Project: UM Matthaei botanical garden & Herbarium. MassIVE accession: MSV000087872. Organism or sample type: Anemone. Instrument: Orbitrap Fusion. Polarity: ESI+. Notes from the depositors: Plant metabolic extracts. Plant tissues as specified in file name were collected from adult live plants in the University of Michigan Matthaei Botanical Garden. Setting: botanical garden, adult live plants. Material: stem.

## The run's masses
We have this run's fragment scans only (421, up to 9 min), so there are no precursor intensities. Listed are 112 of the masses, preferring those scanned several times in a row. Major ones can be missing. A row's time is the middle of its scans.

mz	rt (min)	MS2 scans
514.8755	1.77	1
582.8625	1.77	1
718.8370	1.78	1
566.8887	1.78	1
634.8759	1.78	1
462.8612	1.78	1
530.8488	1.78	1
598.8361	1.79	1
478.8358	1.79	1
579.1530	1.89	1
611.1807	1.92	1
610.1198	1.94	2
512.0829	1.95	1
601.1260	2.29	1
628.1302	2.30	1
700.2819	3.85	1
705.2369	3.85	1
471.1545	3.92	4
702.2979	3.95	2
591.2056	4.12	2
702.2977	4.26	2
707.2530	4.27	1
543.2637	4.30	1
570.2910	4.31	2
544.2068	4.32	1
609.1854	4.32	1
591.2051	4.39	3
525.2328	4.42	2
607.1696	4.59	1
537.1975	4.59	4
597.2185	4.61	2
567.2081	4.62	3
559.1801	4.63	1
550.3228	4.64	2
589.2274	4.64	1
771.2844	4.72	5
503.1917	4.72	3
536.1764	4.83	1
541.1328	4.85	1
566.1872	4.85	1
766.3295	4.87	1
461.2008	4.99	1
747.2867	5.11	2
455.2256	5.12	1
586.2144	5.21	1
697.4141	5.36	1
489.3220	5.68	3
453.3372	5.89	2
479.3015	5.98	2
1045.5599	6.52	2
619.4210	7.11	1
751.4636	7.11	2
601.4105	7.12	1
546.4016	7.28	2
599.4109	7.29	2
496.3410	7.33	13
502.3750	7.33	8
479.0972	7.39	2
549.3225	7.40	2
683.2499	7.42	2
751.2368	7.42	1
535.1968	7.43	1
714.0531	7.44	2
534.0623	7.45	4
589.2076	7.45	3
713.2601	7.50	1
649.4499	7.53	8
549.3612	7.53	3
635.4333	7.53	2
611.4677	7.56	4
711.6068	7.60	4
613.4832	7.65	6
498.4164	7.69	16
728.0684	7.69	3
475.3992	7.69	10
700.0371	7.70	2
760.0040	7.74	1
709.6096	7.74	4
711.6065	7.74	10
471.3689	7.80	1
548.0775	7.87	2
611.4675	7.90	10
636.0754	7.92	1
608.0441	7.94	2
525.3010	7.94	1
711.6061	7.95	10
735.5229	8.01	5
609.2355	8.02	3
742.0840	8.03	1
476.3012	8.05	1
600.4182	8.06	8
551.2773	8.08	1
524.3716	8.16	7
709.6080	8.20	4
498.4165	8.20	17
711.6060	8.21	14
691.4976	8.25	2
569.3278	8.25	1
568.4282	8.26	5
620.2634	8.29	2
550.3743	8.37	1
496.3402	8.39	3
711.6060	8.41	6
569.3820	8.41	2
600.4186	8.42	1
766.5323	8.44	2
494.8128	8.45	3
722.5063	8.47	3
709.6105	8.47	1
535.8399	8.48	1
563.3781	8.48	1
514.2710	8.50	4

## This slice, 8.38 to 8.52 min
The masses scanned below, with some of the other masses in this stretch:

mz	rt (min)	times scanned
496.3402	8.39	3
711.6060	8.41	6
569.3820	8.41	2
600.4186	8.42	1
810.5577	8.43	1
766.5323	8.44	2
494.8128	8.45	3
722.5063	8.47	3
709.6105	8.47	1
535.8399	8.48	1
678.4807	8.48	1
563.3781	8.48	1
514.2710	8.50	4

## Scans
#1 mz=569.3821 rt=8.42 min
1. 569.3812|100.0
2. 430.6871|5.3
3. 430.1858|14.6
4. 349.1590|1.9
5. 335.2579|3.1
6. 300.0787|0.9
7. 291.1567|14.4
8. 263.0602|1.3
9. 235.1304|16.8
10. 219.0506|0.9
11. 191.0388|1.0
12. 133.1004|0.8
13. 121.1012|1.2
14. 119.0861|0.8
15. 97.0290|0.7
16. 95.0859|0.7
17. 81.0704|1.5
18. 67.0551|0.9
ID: Ion formula probably C35H53O6+. A better scan would help confirm this.

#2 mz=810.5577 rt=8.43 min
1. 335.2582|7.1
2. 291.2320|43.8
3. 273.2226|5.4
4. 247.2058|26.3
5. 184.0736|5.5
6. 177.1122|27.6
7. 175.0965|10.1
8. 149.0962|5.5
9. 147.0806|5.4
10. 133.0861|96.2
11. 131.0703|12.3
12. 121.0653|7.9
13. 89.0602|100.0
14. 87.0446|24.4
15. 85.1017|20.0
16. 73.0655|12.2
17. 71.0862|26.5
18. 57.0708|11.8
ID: Tentatively CCCCCCCCCc1ccc(OCCOCCOCCOCCOCCOCCOCCOCCOCCOCCOCCOCCOCCO)cc1 or a related isomer (C41H76O14, [M+NH4]+).
Peak formulas, by exact mass: 335.2582 C21H35O3+; 291.2320 C19H31O2+; 273.2226 C19H29O+; 247.2058 C17H27O+; 177.1122 C8H17O4+; 175.0965 C8H15O4+; 149.0962 C10H13O+; 147.0806 C10H11O+; 133.0861 C6H13O3+; 131.0703 C6H11O3+; 121.0653 C8H9O+; 89.0602 C4H9O2+; 87.0446 C4H7O2+; 85.1017 C6H13+; 73.0655 C4H9O+; 71.0862 C5H11+; 57.0708 C4H9+
Structure candidates for C41H76O14 [M+NH4]+, most likely first: CCCCCCCCCc1ccc(OCCOCCOCCOCCOCCOCCOCCOCCOCCOCCOCCOCCOCCO)cc1: 23%; CCCCCCC(C)(C)c1ccc(OCCOCCOCCOCCOCCOCCOCCOCCOCCOCCOCCOCCOCCO)cc1: 5%; CCC(C)CCC(CC)c1ccc(OCCOCCOCCOCCOCCOCCOCCOCCOCCOCCOCCOCCOCCO)cc1: 5%; CCCCCC(C)(CC)c1ccc(OCCOCCOCCOCCOCCOCCOCCOCCOCCOCCOCCOCCOCCO)cc1: 3%; none of these: 64%

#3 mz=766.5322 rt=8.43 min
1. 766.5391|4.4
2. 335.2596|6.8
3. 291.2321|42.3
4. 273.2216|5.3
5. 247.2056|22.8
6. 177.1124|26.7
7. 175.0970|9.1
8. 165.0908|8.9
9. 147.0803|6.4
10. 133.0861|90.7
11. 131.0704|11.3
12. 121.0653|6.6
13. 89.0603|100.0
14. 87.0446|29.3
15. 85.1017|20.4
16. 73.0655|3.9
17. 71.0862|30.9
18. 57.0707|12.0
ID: Tentatively CCCCCCCCCc1ccc(OCCOCCOCCOCCOCCOCCOCCOCCOCCOCCOCCOCCO)cc1 or a related isomer (C39H72O13, [M+NH4]+).
Peak formulas, by exact mass: 766.5391 C39H76NO13+ precursor; 335.2596 C21H35O3+; 291.2321 C19H31O2+; 273.2216 C19H29O+; 247.2056 C17H27O+; 177.1124 C8H17O4+; 175.0970 C8H15O4+; 165.0908 C10H13O2+; 147.0803 C10H11O+; 133.0861 C6H13O3+; 131.0704 C6H11O3+; 121.0653 C8H9O+; 89.0603 C4H9O2+; 87.0446 C4H7O2+; 85.1017 C6H13+; 71.0862 C5H11+; 57.0707 C4H9+
Structure candidates for C39H72O13 [M+NH4]+, most likely first: CCCCCCCCCc1ccc(OCCOCCOCCOCCOCCOCCOCCOCCOCCOCCOCCOCCO)cc1: 33%; CCCCCCC(C)(C)c1ccc(OCCOCCOCCOCCOCCOCCOCCOCCOCCOCCOCCOCCO)cc1: 4%; none of these: 63%

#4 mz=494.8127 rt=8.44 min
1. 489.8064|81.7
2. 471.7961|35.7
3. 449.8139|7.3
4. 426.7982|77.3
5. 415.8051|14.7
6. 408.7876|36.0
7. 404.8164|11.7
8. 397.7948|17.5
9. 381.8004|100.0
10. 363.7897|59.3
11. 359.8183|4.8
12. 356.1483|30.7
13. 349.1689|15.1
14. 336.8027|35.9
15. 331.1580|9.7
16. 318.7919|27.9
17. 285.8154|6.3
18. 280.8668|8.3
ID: Likely inorganic or metal-containing ion.

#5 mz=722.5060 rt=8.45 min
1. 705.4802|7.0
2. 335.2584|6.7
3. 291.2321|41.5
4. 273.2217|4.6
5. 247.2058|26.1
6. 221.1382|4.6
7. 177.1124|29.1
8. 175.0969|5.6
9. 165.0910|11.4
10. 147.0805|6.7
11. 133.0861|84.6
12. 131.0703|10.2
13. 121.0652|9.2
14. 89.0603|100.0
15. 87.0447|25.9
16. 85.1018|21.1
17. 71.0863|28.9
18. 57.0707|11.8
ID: Tentatively CCCCCCCCCc1ccc(OCCOCCOCCOCCOCCOCCOCCOCCOCCOCCOCCO)cc1 or a related isomer (C37H68O12, [M+NH4]+). Likely class: Phenol ethers.
Peak formulas, by exact mass: 705.4802 C37H69O12+ (NH3 lost); 335.2584 C21H35O3+; 291.2321 C19H31O2+; 273.2217 C19H29O+; 247.2058 C17H27O+; 221.1382 C10H21O5+; 177.1124 C8H17O4+; 175.0969 C8H15O4+; 165.0910 C10H13O2+; 147.0805 C10H11O+; 133.0861 C6H13O3+; 131.0703 C6H11O3+; 121.0652 C8H9O+; 89.0603 C4H9O2+; 87.0447 C4H7O2+; 85.1018 C6H13+; 71.0863 C5H11+; 57.0707 C4H9+
Structure candidates for C37H68O12 [M+NH4]+, most likely first: CCCCCCCCCc1ccc(OCCOCCOCCOCCOCCOCCOCCOCCOCCOCCOCCO)cc1: 37%; CCCCCCC(C)(C)c1ccc(OCCOCCOCCOCCOCCOCCOCCOCCOCCOCCOCCO)cc1: 11%; CCC(C)CCC(CC)c1ccc(OCCOCCOCCOCCOCCOCCOCCOCCOCCOCCOCCO)cc1: 6%; none of these: 46%

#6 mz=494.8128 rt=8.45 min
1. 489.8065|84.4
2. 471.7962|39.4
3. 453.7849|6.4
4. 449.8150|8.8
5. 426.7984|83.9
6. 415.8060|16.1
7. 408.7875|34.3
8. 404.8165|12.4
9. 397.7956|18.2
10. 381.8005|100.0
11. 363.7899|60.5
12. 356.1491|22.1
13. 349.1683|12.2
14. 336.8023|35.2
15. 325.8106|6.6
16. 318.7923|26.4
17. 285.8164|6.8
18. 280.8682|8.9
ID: Likely inorganic or metal-containing ion.

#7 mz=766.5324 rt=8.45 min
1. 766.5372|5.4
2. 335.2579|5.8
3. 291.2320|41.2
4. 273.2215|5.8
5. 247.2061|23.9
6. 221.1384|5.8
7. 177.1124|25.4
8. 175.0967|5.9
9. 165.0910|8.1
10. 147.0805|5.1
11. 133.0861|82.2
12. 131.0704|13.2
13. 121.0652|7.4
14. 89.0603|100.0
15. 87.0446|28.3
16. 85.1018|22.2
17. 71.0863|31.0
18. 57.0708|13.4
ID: Tentatively CCCCCCCCCc1ccc(OCCOCCOCCOCCOCCOCCOCCOCCOCCOCCOCCOCCO)cc1 or a related isomer (C39H72O13, [M+NH4]+).
Peak formulas, by exact mass: 766.5372 C39H76NO13+ precursor; 335.2579 C21H35O3+; 291.2320 C19H31O2+; 273.2215 C19H29O+; 247.2061 C17H27O+; 221.1384 C10H21O5+; 177.1124 C8H17O4+; 175.0967 C8H15O4+; 165.0910 C10H13O2+; 147.0805 C10H11O+; 133.0861 C6H13O3+; 131.0704 C6H11O3+; 121.0652 C8H9O+; 89.0603 C4H9O2+; 87.0446 C4H7O2+; 85.1018 C6H13+; 71.0863 C5H11+; 57.0708 C4H9+
Structure candidates for C39H72O13 [M+NH4]+, most likely first: CCCCCCCCCc1ccc(OCCOCCOCCOCCOCCOCCOCCOCCOCCOCCOCCOCCO)cc1: 33%; CCCCCCC(C)(C)c1ccc(OCCOCCOCCOCCOCCOCCOCCOCCOCCOCCOCCOCCO)cc1: 4%; none of these: 63%

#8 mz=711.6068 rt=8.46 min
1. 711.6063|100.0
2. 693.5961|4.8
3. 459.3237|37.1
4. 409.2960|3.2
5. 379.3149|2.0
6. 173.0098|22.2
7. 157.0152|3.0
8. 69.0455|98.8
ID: Low-mass fragments fit 69.0455 C3H5N2+. Ranked ion formulas (unconfirmed): C45H79N2O4+ 0.27. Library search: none.

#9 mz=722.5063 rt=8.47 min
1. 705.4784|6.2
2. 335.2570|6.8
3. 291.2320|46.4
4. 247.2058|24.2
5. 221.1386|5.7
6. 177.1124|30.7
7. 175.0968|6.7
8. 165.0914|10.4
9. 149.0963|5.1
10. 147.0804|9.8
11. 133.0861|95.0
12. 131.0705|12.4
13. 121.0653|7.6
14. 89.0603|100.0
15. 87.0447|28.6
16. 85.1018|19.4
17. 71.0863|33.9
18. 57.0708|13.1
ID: Tentatively CCCCCCCCCc1ccc(OCCOCCOCCOCCOCCOCCOCCOCCOCCOCCOCCO)cc1 or a related isomer (C37H68O12, [M+NH4]+). Likely class: Phenol ethers.
Peak formulas, by exact mass: 705.4784 C37H69O12+ (NH3 lost); 335.2570 C21H35O3+; 291.2320 C19H31O2+; 247.2058 C17H27O+; 221.1386 C10H21O5+; 177.1124 C8H17O4+; 175.0968 C8H15O4+; 165.0914 C10H13O2+; 149.0963 C10H13O+; 147.0804 C10H11O+; 133.0861 C6H13O3+; 131.0705 C6H11O3+; 121.0653 C8H9O+; 89.0603 C4H9O2+; 87.0447 C4H7O2+; 85.1018 C6H13+; 71.0863 C5H11+; 57.0708 C4H9+
Structure candidates for C37H68O12 [M+NH4]+, most likely first: CCCCCCCCCc1ccc(OCCOCCOCCOCCOCCOCCOCCOCCOCCOCCOCCO)cc1: 37%; CCCCCCC(C)(C)c1ccc(OCCOCCOCCOCCOCCOCCOCCOCCOCCOCCOCCO)cc1: 11%; CCC(C)CCC(CC)c1ccc(OCCOCCOCCOCCOCCOCCOCCOCCOCCOCCOCCO)cc1: 6%; none of these: 46%

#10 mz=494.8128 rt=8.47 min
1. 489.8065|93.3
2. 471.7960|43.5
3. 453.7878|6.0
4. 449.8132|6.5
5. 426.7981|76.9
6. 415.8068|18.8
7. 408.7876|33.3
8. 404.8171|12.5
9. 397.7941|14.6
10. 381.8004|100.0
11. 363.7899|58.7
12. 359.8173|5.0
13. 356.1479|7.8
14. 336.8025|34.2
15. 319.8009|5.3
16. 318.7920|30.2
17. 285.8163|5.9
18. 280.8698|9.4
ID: Likely inorganic or metal-containing ion.

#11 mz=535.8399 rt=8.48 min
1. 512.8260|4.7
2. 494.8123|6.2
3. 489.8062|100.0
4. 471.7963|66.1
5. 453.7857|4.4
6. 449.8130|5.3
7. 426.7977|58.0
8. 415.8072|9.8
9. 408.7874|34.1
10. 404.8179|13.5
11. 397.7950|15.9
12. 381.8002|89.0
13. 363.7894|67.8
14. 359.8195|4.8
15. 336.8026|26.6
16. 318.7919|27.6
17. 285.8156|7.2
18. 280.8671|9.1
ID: Likely inorganic or metal-containing ion.

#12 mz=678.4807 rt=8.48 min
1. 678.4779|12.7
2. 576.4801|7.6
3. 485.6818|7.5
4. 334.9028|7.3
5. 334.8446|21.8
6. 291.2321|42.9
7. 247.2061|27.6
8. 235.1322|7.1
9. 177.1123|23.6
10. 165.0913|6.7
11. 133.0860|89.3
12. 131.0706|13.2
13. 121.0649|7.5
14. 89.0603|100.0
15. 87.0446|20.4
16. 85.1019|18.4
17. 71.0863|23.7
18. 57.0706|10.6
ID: Likely formula C35H64O11 ([M+NH4]+, ion C35H68NO11+). Likely class: Phenol ethers.
Peak formulas, by exact mass: 678.4779 C35H68NO11+ precursor; 291.2321 C19H31O2+; 247.2061 C17H27O+; 235.1322 C14H19O3+; 177.1123 C8H17O4+; 165.0913 C10H13O2+; 133.0860 C6H13O3+; 131.0706 C6H11O3+; 121.0649 C8H9O+; 89.0603 C4H9O2+; 87.0446 C4H7O2+; 85.1019 C6H13+; 71.0863 C5H11+; 57.0706 C4H9+
Structure candidates for C35H64O11 [M+NH4]+, most likely first: CCCCCCCCCc1ccc(OCCOCCOCCOCCOCCOCCOCCOCCOCCOCCO)cc1: 29%; CCCCCCC(C)(C)c1ccc(OCCOCCOCCOCCOCCOCCOCCOCCOCCOCCO)cc1: 14%; CC(C)C(C)CC(C)(C)c1ccc(OCCOCCOCCOCCOCCOCCOCCOCCOCCOCCO)cc1: 6%; CC(C)CCCCCCc1ccc(OCCOCCOCCOCCOCCOCCOCCOCCOCCOCCO)cc1: 3%; none of these: 48%

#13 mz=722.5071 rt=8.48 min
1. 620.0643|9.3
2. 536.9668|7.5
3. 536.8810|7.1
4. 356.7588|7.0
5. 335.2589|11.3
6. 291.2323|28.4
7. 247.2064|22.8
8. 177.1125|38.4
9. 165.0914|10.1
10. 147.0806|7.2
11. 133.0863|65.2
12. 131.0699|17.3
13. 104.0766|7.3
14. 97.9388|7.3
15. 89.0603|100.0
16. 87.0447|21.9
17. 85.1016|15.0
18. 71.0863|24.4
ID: Tentatively CCCCCCCCCc1ccc(OCCOCCOCCOCCOCCOCCOCCOCCOCCOCCOCCO)cc1 or a related isomer (C37H68O12, [M+NH4]+). Likely class: Phenol ethers.
Peak formulas, by exact mass: 335.2589 C21H35O3+; 291.2323 C19H31O2+; 247.2064 C17H27O+; 177.1125 C8H17O4+; 165.0914 C10H13O2+; 147.0806 C10H11O+; 133.0863 C6H13O3+; 131.0699 C6H11O3+; 89.0603 C4H9O2+; 87.0447 C4H7O2+; 85.1016 C6H13+; 71.0863 C5H11+
Structure candidates for C37H68O12 [M+NH4]+, most likely first: CCCCCCCCCc1ccc(OCCOCCOCCOCCOCCOCCOCCOCCOCCOCCOCCO)cc1: 37%; CCCCCCC(C)(C)c1ccc(OCCOCCOCCOCCOCCOCCOCCOCCOCCOCCOCCO)cc1: 11%; CCC(C)CCC(CC)c1ccc(OCCOCCOCCOCCOCCOCCOCCOCCOCCOCCOCCO)cc1: 6%; none of these: 46%

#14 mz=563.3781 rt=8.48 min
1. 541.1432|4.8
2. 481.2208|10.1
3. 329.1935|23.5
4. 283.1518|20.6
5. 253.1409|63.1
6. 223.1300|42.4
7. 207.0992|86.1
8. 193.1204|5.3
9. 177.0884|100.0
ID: Ranked ion formulas (unconfirmed): C27H56NaO10+ 0.21. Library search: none.

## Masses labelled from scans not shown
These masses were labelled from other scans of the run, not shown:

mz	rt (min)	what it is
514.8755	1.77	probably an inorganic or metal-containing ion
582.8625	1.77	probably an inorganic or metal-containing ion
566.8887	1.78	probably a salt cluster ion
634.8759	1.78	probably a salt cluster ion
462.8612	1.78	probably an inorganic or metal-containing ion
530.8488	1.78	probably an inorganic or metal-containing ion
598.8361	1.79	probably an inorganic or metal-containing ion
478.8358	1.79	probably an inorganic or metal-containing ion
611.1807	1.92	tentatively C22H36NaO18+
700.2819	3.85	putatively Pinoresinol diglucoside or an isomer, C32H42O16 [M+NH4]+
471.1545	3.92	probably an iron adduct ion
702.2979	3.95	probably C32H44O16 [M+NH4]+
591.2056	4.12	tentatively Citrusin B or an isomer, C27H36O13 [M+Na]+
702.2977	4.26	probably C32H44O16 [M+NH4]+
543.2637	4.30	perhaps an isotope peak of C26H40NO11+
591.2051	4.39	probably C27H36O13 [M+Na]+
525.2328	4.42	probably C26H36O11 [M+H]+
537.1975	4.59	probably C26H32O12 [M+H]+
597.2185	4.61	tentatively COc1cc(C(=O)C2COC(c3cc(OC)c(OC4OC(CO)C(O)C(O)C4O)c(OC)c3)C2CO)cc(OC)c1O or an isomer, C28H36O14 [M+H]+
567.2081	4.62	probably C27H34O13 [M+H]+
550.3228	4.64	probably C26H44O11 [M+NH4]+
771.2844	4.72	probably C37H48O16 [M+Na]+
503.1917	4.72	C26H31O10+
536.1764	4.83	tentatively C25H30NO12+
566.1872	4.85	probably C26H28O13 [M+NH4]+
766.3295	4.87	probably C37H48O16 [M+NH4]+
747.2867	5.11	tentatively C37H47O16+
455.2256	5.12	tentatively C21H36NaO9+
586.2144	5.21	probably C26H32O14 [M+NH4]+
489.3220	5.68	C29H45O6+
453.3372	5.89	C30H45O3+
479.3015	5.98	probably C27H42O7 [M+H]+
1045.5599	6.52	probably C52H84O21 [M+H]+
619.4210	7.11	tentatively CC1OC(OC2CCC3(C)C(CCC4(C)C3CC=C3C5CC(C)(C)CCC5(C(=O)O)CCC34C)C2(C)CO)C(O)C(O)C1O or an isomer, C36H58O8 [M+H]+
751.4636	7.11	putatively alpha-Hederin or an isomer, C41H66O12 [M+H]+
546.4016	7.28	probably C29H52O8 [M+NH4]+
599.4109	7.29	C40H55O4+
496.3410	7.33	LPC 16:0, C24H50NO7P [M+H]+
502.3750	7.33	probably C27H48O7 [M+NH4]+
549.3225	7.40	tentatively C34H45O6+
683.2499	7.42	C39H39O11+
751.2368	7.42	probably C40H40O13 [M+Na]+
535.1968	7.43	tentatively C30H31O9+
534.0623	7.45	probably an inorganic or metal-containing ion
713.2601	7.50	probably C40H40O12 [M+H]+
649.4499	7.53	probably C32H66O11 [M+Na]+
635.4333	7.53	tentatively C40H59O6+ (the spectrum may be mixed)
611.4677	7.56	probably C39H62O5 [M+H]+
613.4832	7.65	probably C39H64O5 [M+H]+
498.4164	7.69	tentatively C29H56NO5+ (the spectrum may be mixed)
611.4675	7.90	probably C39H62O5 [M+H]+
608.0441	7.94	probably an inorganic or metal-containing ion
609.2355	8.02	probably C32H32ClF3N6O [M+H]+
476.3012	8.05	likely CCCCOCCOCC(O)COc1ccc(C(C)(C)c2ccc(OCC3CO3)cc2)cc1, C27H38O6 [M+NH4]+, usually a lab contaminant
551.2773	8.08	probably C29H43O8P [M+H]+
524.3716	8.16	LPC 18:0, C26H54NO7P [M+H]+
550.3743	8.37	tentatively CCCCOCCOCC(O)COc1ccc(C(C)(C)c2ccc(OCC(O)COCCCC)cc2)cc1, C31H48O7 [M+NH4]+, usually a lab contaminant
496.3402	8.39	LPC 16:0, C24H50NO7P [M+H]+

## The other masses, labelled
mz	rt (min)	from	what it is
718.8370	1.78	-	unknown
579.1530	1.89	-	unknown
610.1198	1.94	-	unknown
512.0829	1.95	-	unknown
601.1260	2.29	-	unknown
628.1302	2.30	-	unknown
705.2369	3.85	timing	probably [M+Na]+ of the molecule that gives 700.2819 (putatively Pinoresinol diglucoside or an isomer)
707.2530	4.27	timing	probably [M+Na]+ of the molecule that gives 702.2977 (C32H44O16)
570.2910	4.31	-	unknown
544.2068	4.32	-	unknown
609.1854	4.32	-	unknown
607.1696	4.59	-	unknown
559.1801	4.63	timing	probably [M+Na]+ of the molecule that gives 537.1975 (C26H32O12)
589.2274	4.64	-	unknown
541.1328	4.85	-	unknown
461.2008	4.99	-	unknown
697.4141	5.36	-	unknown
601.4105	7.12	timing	probably [M+H-H2O]+ of the molecule that gives 619.4210 (C36H58O8)
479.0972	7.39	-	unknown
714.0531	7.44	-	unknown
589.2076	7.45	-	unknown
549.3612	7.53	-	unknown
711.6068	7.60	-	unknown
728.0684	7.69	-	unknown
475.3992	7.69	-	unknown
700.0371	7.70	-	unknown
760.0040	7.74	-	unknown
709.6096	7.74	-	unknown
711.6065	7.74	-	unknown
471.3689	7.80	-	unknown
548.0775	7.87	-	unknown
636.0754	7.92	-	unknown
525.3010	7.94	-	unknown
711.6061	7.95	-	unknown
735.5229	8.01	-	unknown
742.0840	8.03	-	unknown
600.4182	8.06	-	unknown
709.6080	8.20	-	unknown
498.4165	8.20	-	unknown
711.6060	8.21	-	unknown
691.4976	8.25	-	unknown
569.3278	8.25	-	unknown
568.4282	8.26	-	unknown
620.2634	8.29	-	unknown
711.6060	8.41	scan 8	unknown
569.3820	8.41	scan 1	tentatively C35H53O6+
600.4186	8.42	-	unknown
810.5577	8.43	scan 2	tentatively CCCCCCCCCc1ccc(OCCOCCOCCOCCOCCOCCOCCOCCOCCOCCOCCOCCOCCO)cc1 or an isomer, C41H76O14 [M+NH4]+, usually a lab contaminant
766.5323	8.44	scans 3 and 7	tentatively CCCCCCCCCc1ccc(OCCOCCOCCOCCOCCOCCOCCOCCOCCOCCOCCOCCO)cc1 or an isomer, C39H72O13 [M+NH4]+, usually a lab contaminant
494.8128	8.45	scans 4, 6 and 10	probably an inorganic or metal-containing ion
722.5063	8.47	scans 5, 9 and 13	tentatively CCCCCCCCCc1ccc(OCCOCCOCCOCCOCCOCCOCCOCCOCCOCCOCCO)cc1 or an isomer, C37H68O12 [M+NH4]+, usually a lab contaminant
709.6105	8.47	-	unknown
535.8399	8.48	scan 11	probably an inorganic or metal-containing ion
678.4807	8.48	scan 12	probably C35H64O11 [M+NH4]+
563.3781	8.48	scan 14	unknown
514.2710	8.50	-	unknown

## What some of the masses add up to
- At 3.85 min, 2 masses probably come from one molecule, putatively Pinoresinol diglucoside or an isomer (C32H42O16): 700.2819 [M+NH4]+ and 705.2369 [M+Na]+.
- At 4.26 min, 2 masses probably come from one molecule, C32H44O16: 702.2977 [M+NH4]+ and 707.2530 [M+Na]+.
- At 4.59 min, 2 masses probably come from one molecule, C26H32O12: 537.1975 [M+H]+ and 559.1801 [M+Na]+.
- At 7.11 min, 2 masses probably come from one molecule, tentatively CC1OC(OC2CCC3(C)C(CCC4(C)C3CC=C3C5CC(C)(C)CCC5(C(=O)O)CCC34C)C2(C)CO)C(O)C(O)C1O or an isomer (C36H58O8): 619.4210 [M+H]+ and 601.4105 [M+H-H2O]+.